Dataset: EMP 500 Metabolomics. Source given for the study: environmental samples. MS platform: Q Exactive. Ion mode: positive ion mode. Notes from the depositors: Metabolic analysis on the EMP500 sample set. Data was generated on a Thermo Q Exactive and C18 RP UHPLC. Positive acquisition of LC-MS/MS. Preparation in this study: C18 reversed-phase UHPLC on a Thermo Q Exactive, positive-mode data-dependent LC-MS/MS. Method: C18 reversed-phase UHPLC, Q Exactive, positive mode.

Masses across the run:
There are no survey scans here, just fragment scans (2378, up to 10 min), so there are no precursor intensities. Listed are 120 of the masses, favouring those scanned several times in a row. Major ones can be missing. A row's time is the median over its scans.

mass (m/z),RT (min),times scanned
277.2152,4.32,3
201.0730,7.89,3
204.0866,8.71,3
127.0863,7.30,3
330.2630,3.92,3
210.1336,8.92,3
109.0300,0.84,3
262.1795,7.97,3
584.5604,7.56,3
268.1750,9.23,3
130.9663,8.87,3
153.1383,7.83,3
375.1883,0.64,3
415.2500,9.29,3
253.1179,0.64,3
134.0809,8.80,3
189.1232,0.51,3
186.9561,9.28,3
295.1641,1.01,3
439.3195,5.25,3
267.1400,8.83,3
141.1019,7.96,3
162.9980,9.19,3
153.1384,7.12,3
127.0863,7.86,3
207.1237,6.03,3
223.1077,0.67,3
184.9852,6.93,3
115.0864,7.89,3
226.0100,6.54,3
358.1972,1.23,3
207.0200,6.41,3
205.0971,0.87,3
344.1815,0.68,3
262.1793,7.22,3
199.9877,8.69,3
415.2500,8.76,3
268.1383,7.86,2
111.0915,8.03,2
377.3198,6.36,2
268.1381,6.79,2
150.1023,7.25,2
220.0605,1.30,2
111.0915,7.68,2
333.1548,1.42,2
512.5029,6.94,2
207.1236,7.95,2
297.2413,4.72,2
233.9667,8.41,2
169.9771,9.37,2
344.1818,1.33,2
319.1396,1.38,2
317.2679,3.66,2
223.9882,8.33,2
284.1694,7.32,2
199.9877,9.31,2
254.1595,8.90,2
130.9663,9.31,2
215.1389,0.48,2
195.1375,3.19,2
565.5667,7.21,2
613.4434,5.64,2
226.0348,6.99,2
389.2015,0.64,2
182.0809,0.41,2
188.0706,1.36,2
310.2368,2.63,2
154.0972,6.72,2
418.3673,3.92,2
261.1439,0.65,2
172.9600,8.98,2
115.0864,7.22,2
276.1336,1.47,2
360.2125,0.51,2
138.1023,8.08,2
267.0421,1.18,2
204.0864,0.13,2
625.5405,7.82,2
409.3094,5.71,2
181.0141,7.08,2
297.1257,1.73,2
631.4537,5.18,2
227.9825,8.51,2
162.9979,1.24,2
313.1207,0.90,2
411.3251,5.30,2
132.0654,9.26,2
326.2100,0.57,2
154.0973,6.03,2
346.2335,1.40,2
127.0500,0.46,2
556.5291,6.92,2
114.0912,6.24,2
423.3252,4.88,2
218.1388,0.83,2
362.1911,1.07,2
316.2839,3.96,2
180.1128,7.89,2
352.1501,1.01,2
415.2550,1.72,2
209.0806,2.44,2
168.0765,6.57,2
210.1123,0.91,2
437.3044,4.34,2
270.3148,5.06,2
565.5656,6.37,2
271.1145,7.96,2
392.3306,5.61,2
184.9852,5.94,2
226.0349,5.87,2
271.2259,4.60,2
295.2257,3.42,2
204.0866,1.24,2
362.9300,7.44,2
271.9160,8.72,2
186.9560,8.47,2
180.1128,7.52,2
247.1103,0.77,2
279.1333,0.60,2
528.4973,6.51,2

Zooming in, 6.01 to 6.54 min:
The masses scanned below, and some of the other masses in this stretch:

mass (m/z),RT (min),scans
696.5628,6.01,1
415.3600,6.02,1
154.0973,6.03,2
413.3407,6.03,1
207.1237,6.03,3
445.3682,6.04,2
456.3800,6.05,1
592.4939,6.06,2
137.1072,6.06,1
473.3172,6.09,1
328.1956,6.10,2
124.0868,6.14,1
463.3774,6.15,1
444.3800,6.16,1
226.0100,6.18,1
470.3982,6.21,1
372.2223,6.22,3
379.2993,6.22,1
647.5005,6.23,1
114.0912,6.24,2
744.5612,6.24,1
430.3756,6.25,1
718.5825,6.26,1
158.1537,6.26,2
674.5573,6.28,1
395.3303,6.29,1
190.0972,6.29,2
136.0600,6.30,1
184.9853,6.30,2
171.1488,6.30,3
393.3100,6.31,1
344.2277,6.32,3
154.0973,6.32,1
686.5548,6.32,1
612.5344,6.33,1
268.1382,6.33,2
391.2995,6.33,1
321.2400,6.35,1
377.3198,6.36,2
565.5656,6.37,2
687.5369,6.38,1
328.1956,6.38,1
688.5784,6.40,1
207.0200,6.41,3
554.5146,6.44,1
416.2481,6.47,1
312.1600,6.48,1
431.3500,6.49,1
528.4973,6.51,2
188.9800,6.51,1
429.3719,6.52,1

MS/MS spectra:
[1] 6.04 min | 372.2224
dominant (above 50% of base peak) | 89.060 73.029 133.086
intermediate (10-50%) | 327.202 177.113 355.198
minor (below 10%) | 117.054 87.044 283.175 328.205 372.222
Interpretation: Ion C15H34NO9+, likely [M+NH4]+ of C15H30O9; structure open. Estimated probability 0.99. Likely class: Carboxylic acids and derivatives.
Fragment ions: m/z 372.222 C15H34NO9+ precursor | m/z 355.198 C15H31O9+ | m/z 327.202 C14H31O8+ | m/z 177.113 C8H17O4+ | m/z 133.086 C6H13O3+ | m/z 89.060 C4H9O2+ | m/z 73.029 C3H5O2+
Chance of each structure for C15H30O9 [M+NH4]+: O=COCCOCCOCCOCCOCCOCCOCCO (in silico): 0.22 | O=C(O)CCOCCOCCOCCOCCOCCOCCO: 0.05 | none of these: 0.73

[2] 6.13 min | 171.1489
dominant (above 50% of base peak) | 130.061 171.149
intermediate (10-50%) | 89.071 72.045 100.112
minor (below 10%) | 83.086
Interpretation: Ion C9H19N2O+, likely [M+H]+ of C9H18N2O; structure open.

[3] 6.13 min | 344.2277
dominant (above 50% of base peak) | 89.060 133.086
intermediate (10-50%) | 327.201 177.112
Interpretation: Best structure, with high confidence: heptaethylene glycol, OCCOCCOCCOCCOCCOCCOCCO (C14H30O8, [M+NH4]+). Estimated probability 0.96. Likely class: Organooxygen compounds.
Fragment ions: m/z 327.201 C14H31O8+ | m/z 177.112 C8H17O4+ from *CCOCCOCCOCCO | m/z 133.086 C6H13O3+ from *CCOCCOCCO | m/z 89.060 C4H9O2+ from *CCOCCO
Chance of each structure for C14H30O8 [M+NH4]+: heptaethylene glycol, OCCOCCOCCOCCOCCOCCOCCO: 0.96 | none of these: 0.04

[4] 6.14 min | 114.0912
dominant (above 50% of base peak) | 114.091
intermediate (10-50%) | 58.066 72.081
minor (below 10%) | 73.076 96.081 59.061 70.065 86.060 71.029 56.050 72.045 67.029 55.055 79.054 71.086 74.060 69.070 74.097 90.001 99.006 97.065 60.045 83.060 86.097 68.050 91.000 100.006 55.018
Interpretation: Composition C6H12NO+; not identified further. Estimated probability 0.99.
Fragment ions: m/z 114.091 C6H12NO+ precursor | m/z 97.065 C6H9O+ | m/z 96.081 C6H10N+ | m/z 86.097 C5H12N+ | m/z 86.060 C4H8NO+ | m/z 79.054 C6H7+ | m/z 74.060 C3H8NO+ | m/z 72.081 C4H10N+ | m/z 72.045 C3H6NO+ | m/z 71.086 C5H11+ | m/z 70.065 C4H8N+ | m/z 69.070 C5H9+ | m/z 68.050 C4H6N+ | m/z 60.045 C2H6NO+ | m/z 58.066 C3H8N+ | m/z 56.050 C3H6N+ | m/z 55.055 C4H7+

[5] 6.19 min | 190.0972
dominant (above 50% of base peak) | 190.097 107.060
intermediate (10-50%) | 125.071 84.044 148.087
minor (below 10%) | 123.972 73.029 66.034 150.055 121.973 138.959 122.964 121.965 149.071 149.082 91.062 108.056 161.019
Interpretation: Ion C10H12N3O+, likely [M+H]+ of C10H11N3O; structure open. Estimated probability 0.91.
Fragment ions: m/z 190.097 C10H12N3O+ precursor | m/z 149.071 C8H9N2O+ | m/z 148.087 C8H10N3+ | m/z 125.071 C6H9N2O+ | m/z 107.060 C6H7N2+ | m/z 84.044 C4H6NO+ | m/z 66.034 C4H4N+
Chance of each structure for C10H11N3O [M+H]+: Cc1cc(C)n2c(=O)cc(C)nc2n1 (in silico): 0.20 | none of these: 0.80

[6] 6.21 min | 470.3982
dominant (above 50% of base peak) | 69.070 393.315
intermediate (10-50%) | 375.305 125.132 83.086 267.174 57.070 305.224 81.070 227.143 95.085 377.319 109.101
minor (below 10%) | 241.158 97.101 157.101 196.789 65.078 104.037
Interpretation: Best ion formula, uncertain: C31H52NO2+. Estimated probability 0.74.
Fragment ions: m/z 393.315 C28H41O+ | m/z 377.319 C28H41+ | m/z 375.305 C28H39+ | m/z 241.158 C17H21O+ | m/z 227.143 C16H19O+ | m/z 157.101 C12H13+ | m/z 125.132 C9H17+ | m/z 109.101 C8H13+ | m/z 97.101 C7H13+ | m/z 95.085 C7H11+ | m/z 83.086 C6H11+ | m/z 81.070 C6H9+ | m/z 69.070 C5H9+ | m/z 57.070 C4H9+

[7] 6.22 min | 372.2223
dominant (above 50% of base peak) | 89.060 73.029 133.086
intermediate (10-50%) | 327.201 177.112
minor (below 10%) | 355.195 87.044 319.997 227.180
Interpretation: Ion C15H34NO9+, likely [M+NH4]+ of C15H30O9; structure open. Estimated probability 0.99. Likely class: Carboxylic acids and derivatives.
Fragment ions: m/z 355.195 C15H31O9+ | m/z 327.201 C14H31O8+ | m/z 177.112 C8H17O4+ | m/z 133.086 C6H13O3+ | m/z 89.060 C4H9O2+ | m/z 87.044 C4H7O2+ | m/z 73.029 C3H5O2+
Chance of each structure for C15H30O9 [M+NH4]+: O=COCCOCCOCCOCCOCCOCCOCCO (in silico): 0.22 | O=C(O)CCOCCOCCOCCOCCOCCOCCO: 0.05 | none of these: 0.73

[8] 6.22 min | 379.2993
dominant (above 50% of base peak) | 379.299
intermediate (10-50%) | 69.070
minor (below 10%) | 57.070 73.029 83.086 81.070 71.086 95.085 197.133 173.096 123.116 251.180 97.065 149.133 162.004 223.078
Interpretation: Fragments with one fitting formula: 149.133 C11H17+, 123.116 C9H15+, 95.085 C7H11+, 83.086 C6H11+, 81.070 C6H9+, 73.029 C3H5O2+, 71.086 C5H11+, 69.070 C5H9+, 57.070 C4H9+.

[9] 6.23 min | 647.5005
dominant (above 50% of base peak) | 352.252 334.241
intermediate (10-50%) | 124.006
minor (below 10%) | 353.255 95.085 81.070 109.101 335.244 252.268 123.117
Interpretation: Best ion formula, uncertain: C38H72KO5+.
Fragment ions: m/z 352.252 C23H37K+• | m/z 109.101 C8H13+ | m/z 95.085 C7H11+ | m/z 81.070 C6H9+

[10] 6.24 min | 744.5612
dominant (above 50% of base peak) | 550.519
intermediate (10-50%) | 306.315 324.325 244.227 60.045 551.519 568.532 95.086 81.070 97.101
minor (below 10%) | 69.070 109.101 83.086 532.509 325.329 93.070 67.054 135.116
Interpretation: Ion C41H78NO10+, likely [M+H]+ of C41H77NO10; structure open. Estimated probability 0.90.
Fragment ions: m/z 568.532 C35H70NO4+ | m/z 550.519 C35H68NO3+ | m/z 532.509 C35H66NO2+ | m/z 324.325 C21H42NO+ | m/z 306.315 C21H40N+ | m/z 244.227 C14H30NO2+ | m/z 109.101 C8H13+ | m/z 97.101 C7H13+ | m/z 95.086 C7H11+ | m/z 83.086 C6H11+ | m/z 81.070 C6H9+ | m/z 69.070 C5H9+ | m/z 60.045 C2H6NO+

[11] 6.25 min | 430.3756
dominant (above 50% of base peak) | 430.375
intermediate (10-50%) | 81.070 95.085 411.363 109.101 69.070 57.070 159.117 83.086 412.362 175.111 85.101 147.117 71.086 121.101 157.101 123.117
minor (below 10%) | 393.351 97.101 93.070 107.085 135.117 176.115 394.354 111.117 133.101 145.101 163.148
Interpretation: Best ion formula, uncertain: C29H49O2+. What was isolated is the M+1 isotope of that ion. Estimated probability 0.89.

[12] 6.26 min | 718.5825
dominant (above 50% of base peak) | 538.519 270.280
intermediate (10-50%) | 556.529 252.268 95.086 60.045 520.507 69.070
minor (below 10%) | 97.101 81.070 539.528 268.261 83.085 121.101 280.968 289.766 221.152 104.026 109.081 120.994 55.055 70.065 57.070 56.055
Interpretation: Ion C40H80NO9+, likely [M+H]+ of C40H79NO9; structure open. Estimated probability 0.95.
Fragment ions: m/z 556.529 C34H70NO4+ | m/z 538.519 C34H68NO3+ | m/z 520.507 C34H66NO2+ | m/z 270.280 C17H36NO+ | m/z 252.268 C17H34N+ | m/z 121.101 C9H13+ | m/z 97.101 C7H13+ | m/z 95.086 C7H11+ | m/z 83.085 C6H11+ | m/z 81.070 C6H9+ | m/z 70.065 C4H8N+ | m/z 69.070 C5H9+ | m/z 60.045 C2H6NO+ | m/z 57.070 C4H9+ | m/z 55.055 C4H7+

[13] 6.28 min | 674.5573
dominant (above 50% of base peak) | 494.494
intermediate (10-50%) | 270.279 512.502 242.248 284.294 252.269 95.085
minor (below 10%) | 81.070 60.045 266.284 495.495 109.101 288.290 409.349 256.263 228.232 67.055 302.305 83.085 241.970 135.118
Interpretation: Ion C38H76NO8+, likely [M+H]+ of C38H75NO8; structure open. Estimated probability 0.97. Likely class: Sphingolipids.
Fragment ions: m/z 512.502 C32H66NO3+ | m/z 494.494 C32H64NO2+ | m/z 302.305 C18H40NO2+ | m/z 288.290 C17H38NO2+ | m/z 284.294 C18H38NO+ | m/z 270.279 C17H36NO+ | m/z 266.284 C18H36N+ | m/z 256.263 C16H34NO+ | m/z 252.269 C17H34N+ | m/z 242.248 C15H32NO+ | m/z 228.232 C14H30NO+ | m/z 109.101 C8H13+ | m/z 95.085 C7H11+ | m/z 83.085 C6H11+ | m/z 81.070 C6H9+ | m/z 67.055 C5H7+ | m/z 60.045 C2H6NO+

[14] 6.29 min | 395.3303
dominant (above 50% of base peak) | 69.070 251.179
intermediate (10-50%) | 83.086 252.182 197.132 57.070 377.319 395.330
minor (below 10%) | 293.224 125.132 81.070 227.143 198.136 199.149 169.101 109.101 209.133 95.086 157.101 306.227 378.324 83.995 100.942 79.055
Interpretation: Composition C28H43O+; not identified further. Estimated probability 1.00.
Fragment ions: m/z 395.330 C28H43O+ precursor | m/z 377.319 C28H41+ | m/z 251.179 C19H23+ | m/z 227.143 C16H19O+ | m/z 209.133 C16H17+ | m/z 199.149 C15H19+ | m/z 197.132 C15H17+ | m/z 169.101 C13H13+ | m/z 157.101 C12H13+ | m/z 125.132 C9H17+ | m/z 109.101 C8H13+ | m/z 95.086 C7H11+ | m/z 83.086 C6H11+ | m/z 81.070 C6H9+ | m/z 69.070 C5H9+ | m/z 57.070 C4H9+

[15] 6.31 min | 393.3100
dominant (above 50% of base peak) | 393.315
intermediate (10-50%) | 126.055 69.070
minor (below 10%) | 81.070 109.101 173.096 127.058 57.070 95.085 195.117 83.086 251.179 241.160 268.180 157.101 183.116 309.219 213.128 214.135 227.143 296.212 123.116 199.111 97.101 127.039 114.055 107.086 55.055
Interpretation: Tentative formulas, best first: C23H41N2O3+, score 0.52. If right, neutral C23H40N2O3, [M+H]+. Under C23H41N2O3+: assigned ions: 309.219 C17H29N2O3+, 213.128 C15H17O+, 199.111 C14H15O+, 195.117 C15H15+, 183.116 C14H15+, 173.096 C12H13O+, 157.101 C12H13+, 127.039 C6H7O3+, 126.055 C6H8NO2+, 123.116 C9H15+, 114.055 C5H8NO2+, 109.101 C8H13+, 107.086 C8H11+, 97.101 C7H13+, 95.085 C7H11+, 83.086 C6H11+, 81.070 C6H9+, 69.070 C5H9+, 57.070 C4H9+, 55.055 C4H7+.

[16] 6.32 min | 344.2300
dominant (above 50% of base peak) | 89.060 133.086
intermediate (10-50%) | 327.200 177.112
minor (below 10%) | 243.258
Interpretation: Best structure, with high confidence: heptaethylene glycol, OCCOCCOCCOCCOCCOCCOCCO (C14H30O8, [M+NH4]+). Estimated probability 0.95.
Fragment ions: m/z 327.200 C14H31O8+ | m/z 177.112 C8H17O4+ from *CCOCCOCCOCCO | m/z 133.086 C6H13O3+ from *CCOCCOCCO | m/z 89.060 C4H9O2+ from *CCOCCO
Chance of each structure for C14H30O8 [M+NH4]+: heptaethylene glycol, OCCOCCOCCOCCOCCOCCOCCO: 0.95 | none of these: 0.05

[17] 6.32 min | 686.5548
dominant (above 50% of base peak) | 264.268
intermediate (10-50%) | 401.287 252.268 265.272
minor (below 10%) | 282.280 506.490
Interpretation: Fragments are those of a hexosylceramide. Mass fits HexCer 18:1;O2/15:0, C39H75NO8, as [M+H]+.
Fragment ions: m/z 506.490 C33H64NO2+ | m/z 401.287 C22H41O6+ | m/z 282.280 C18H36NO+ | m/z 264.268 C18H34N+ | m/z 252.268 C17H34N+

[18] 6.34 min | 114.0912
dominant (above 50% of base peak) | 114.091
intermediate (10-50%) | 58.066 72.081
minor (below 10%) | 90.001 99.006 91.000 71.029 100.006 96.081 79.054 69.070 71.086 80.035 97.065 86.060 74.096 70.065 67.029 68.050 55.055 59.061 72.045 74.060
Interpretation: Composition C6H12NO+; not identified further. Estimated probability 0.99.
Fragment ions: m/z 114.091 C6H12NO+ precursor | m/z 97.065 C6H9O+ | m/z 96.081 C6H10N+ | m/z 86.060 C4H8NO+ | m/z 79.054 C6H7+ | m/z 72.081 C4H10N+ | m/z 72.045 C3H6NO+ | m/z 71.086 C5H11+ | m/z 70.065 C4H8N+ | m/z 69.070 C5H9+ | m/z 68.050 C4H6N+ | m/z 58.066 C3H8N+ | m/z 55.055 C4H7+

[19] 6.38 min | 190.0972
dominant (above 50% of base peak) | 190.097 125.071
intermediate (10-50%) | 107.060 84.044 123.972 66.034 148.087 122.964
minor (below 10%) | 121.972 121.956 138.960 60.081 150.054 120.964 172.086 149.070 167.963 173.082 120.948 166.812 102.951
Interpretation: Ion C10H12N3O+, likely [M+H]+ of C10H11N3O; structure open. Estimated probability 0.92.
Fragment ions: m/z 190.097 C10H12N3O+ precursor | m/z 172.086 C10H10N3+ | m/z 149.070 C8H9N2O+ | m/z 148.087 C8H10N3+ | m/z 125.071 C6H9N2O+ | m/z 107.060 C6H7N2+ | m/z 84.044 C4H6NO+ | m/z 66.034 C4H4N+
Chance of each structure for C10H11N3O [M+H]+: Cc1cc(C)n2c(=O)cc(C)nc2n1 (in silico): 0.20 | none of these: 0.80

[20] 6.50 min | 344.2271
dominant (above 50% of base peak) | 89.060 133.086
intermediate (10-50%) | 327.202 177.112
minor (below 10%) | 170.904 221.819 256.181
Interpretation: Best structure, with high confidence: heptaethylene glycol, OCCOCCOCCOCCOCCOCCOCCO (C14H30O8, [M+NH4]+). Estimated probability 0.95. Likely class: Organooxygen compounds.
Fragment ions: m/z 327.202 C14H31O8+ | m/z 177.112 C8H17O4+ from *CCOCCOCCOCCO | m/z 133.086 C6H13O3+ from *CCOCCOCCO | m/z 89.060 C4H9O2+ from *CCOCCO
Chance of each structure for C14H30O8 [M+NH4]+: heptaethylene glycol, OCCOCCOCCOCCOCCOCCOCCO: 0.95 | none of these: 0.05

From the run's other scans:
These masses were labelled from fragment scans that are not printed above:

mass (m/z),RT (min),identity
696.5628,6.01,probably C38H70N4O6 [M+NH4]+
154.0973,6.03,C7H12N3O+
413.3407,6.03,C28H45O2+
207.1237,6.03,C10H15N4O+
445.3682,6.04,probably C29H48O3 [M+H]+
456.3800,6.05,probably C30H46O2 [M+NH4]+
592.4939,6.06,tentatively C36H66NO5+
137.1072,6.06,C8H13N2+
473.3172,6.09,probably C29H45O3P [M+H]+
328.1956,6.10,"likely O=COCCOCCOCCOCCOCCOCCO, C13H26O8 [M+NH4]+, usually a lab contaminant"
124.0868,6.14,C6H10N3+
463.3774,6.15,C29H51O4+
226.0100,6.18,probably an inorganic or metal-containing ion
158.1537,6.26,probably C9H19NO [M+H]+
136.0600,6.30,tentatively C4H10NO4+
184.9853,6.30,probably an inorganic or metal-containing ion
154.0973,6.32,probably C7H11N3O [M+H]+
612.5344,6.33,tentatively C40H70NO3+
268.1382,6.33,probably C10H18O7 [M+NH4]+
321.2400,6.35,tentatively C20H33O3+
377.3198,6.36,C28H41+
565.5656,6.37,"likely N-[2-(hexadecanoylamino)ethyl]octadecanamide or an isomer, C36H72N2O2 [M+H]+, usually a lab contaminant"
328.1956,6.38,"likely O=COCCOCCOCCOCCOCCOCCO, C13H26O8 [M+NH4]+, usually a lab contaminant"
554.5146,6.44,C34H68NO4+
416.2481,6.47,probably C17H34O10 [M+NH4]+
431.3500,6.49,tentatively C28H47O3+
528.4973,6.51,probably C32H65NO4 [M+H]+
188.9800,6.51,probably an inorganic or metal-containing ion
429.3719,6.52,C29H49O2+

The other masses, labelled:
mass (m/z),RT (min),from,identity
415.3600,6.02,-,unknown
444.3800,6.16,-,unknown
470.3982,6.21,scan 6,tentatively C31H52NO2+
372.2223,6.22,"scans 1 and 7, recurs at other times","probably C15H30O9 [M+NH4]+ (perhaps background, or a peak's tail)"
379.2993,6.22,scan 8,unknown
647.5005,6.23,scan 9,tentatively C38H72KO5+
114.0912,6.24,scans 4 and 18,C6H12NO+
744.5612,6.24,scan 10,probably C41H77NO10 [M+H]+
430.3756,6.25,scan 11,perhaps an isotope peak of C29H49O2+
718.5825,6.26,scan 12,probably C40H79NO9 [M+H]+
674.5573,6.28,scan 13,probably C38H75NO8 [M+H]+
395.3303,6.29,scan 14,C28H43O+
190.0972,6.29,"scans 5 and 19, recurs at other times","probably C10H11N3O [M+H]+ (perhaps background, or a peak's tail)"
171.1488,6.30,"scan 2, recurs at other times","probably C9H18N2O [M+H]+ (perhaps background, or a peak's tail)"
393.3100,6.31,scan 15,unknown
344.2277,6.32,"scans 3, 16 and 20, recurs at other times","heptaethylene glycol, C14H30O8 [M+NH4]+, usually a lab contaminant (perhaps background, or a peak's tail)"
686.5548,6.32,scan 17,"HexCer 18:1;O2/15:0, C39H75NO8 [M+H]+"
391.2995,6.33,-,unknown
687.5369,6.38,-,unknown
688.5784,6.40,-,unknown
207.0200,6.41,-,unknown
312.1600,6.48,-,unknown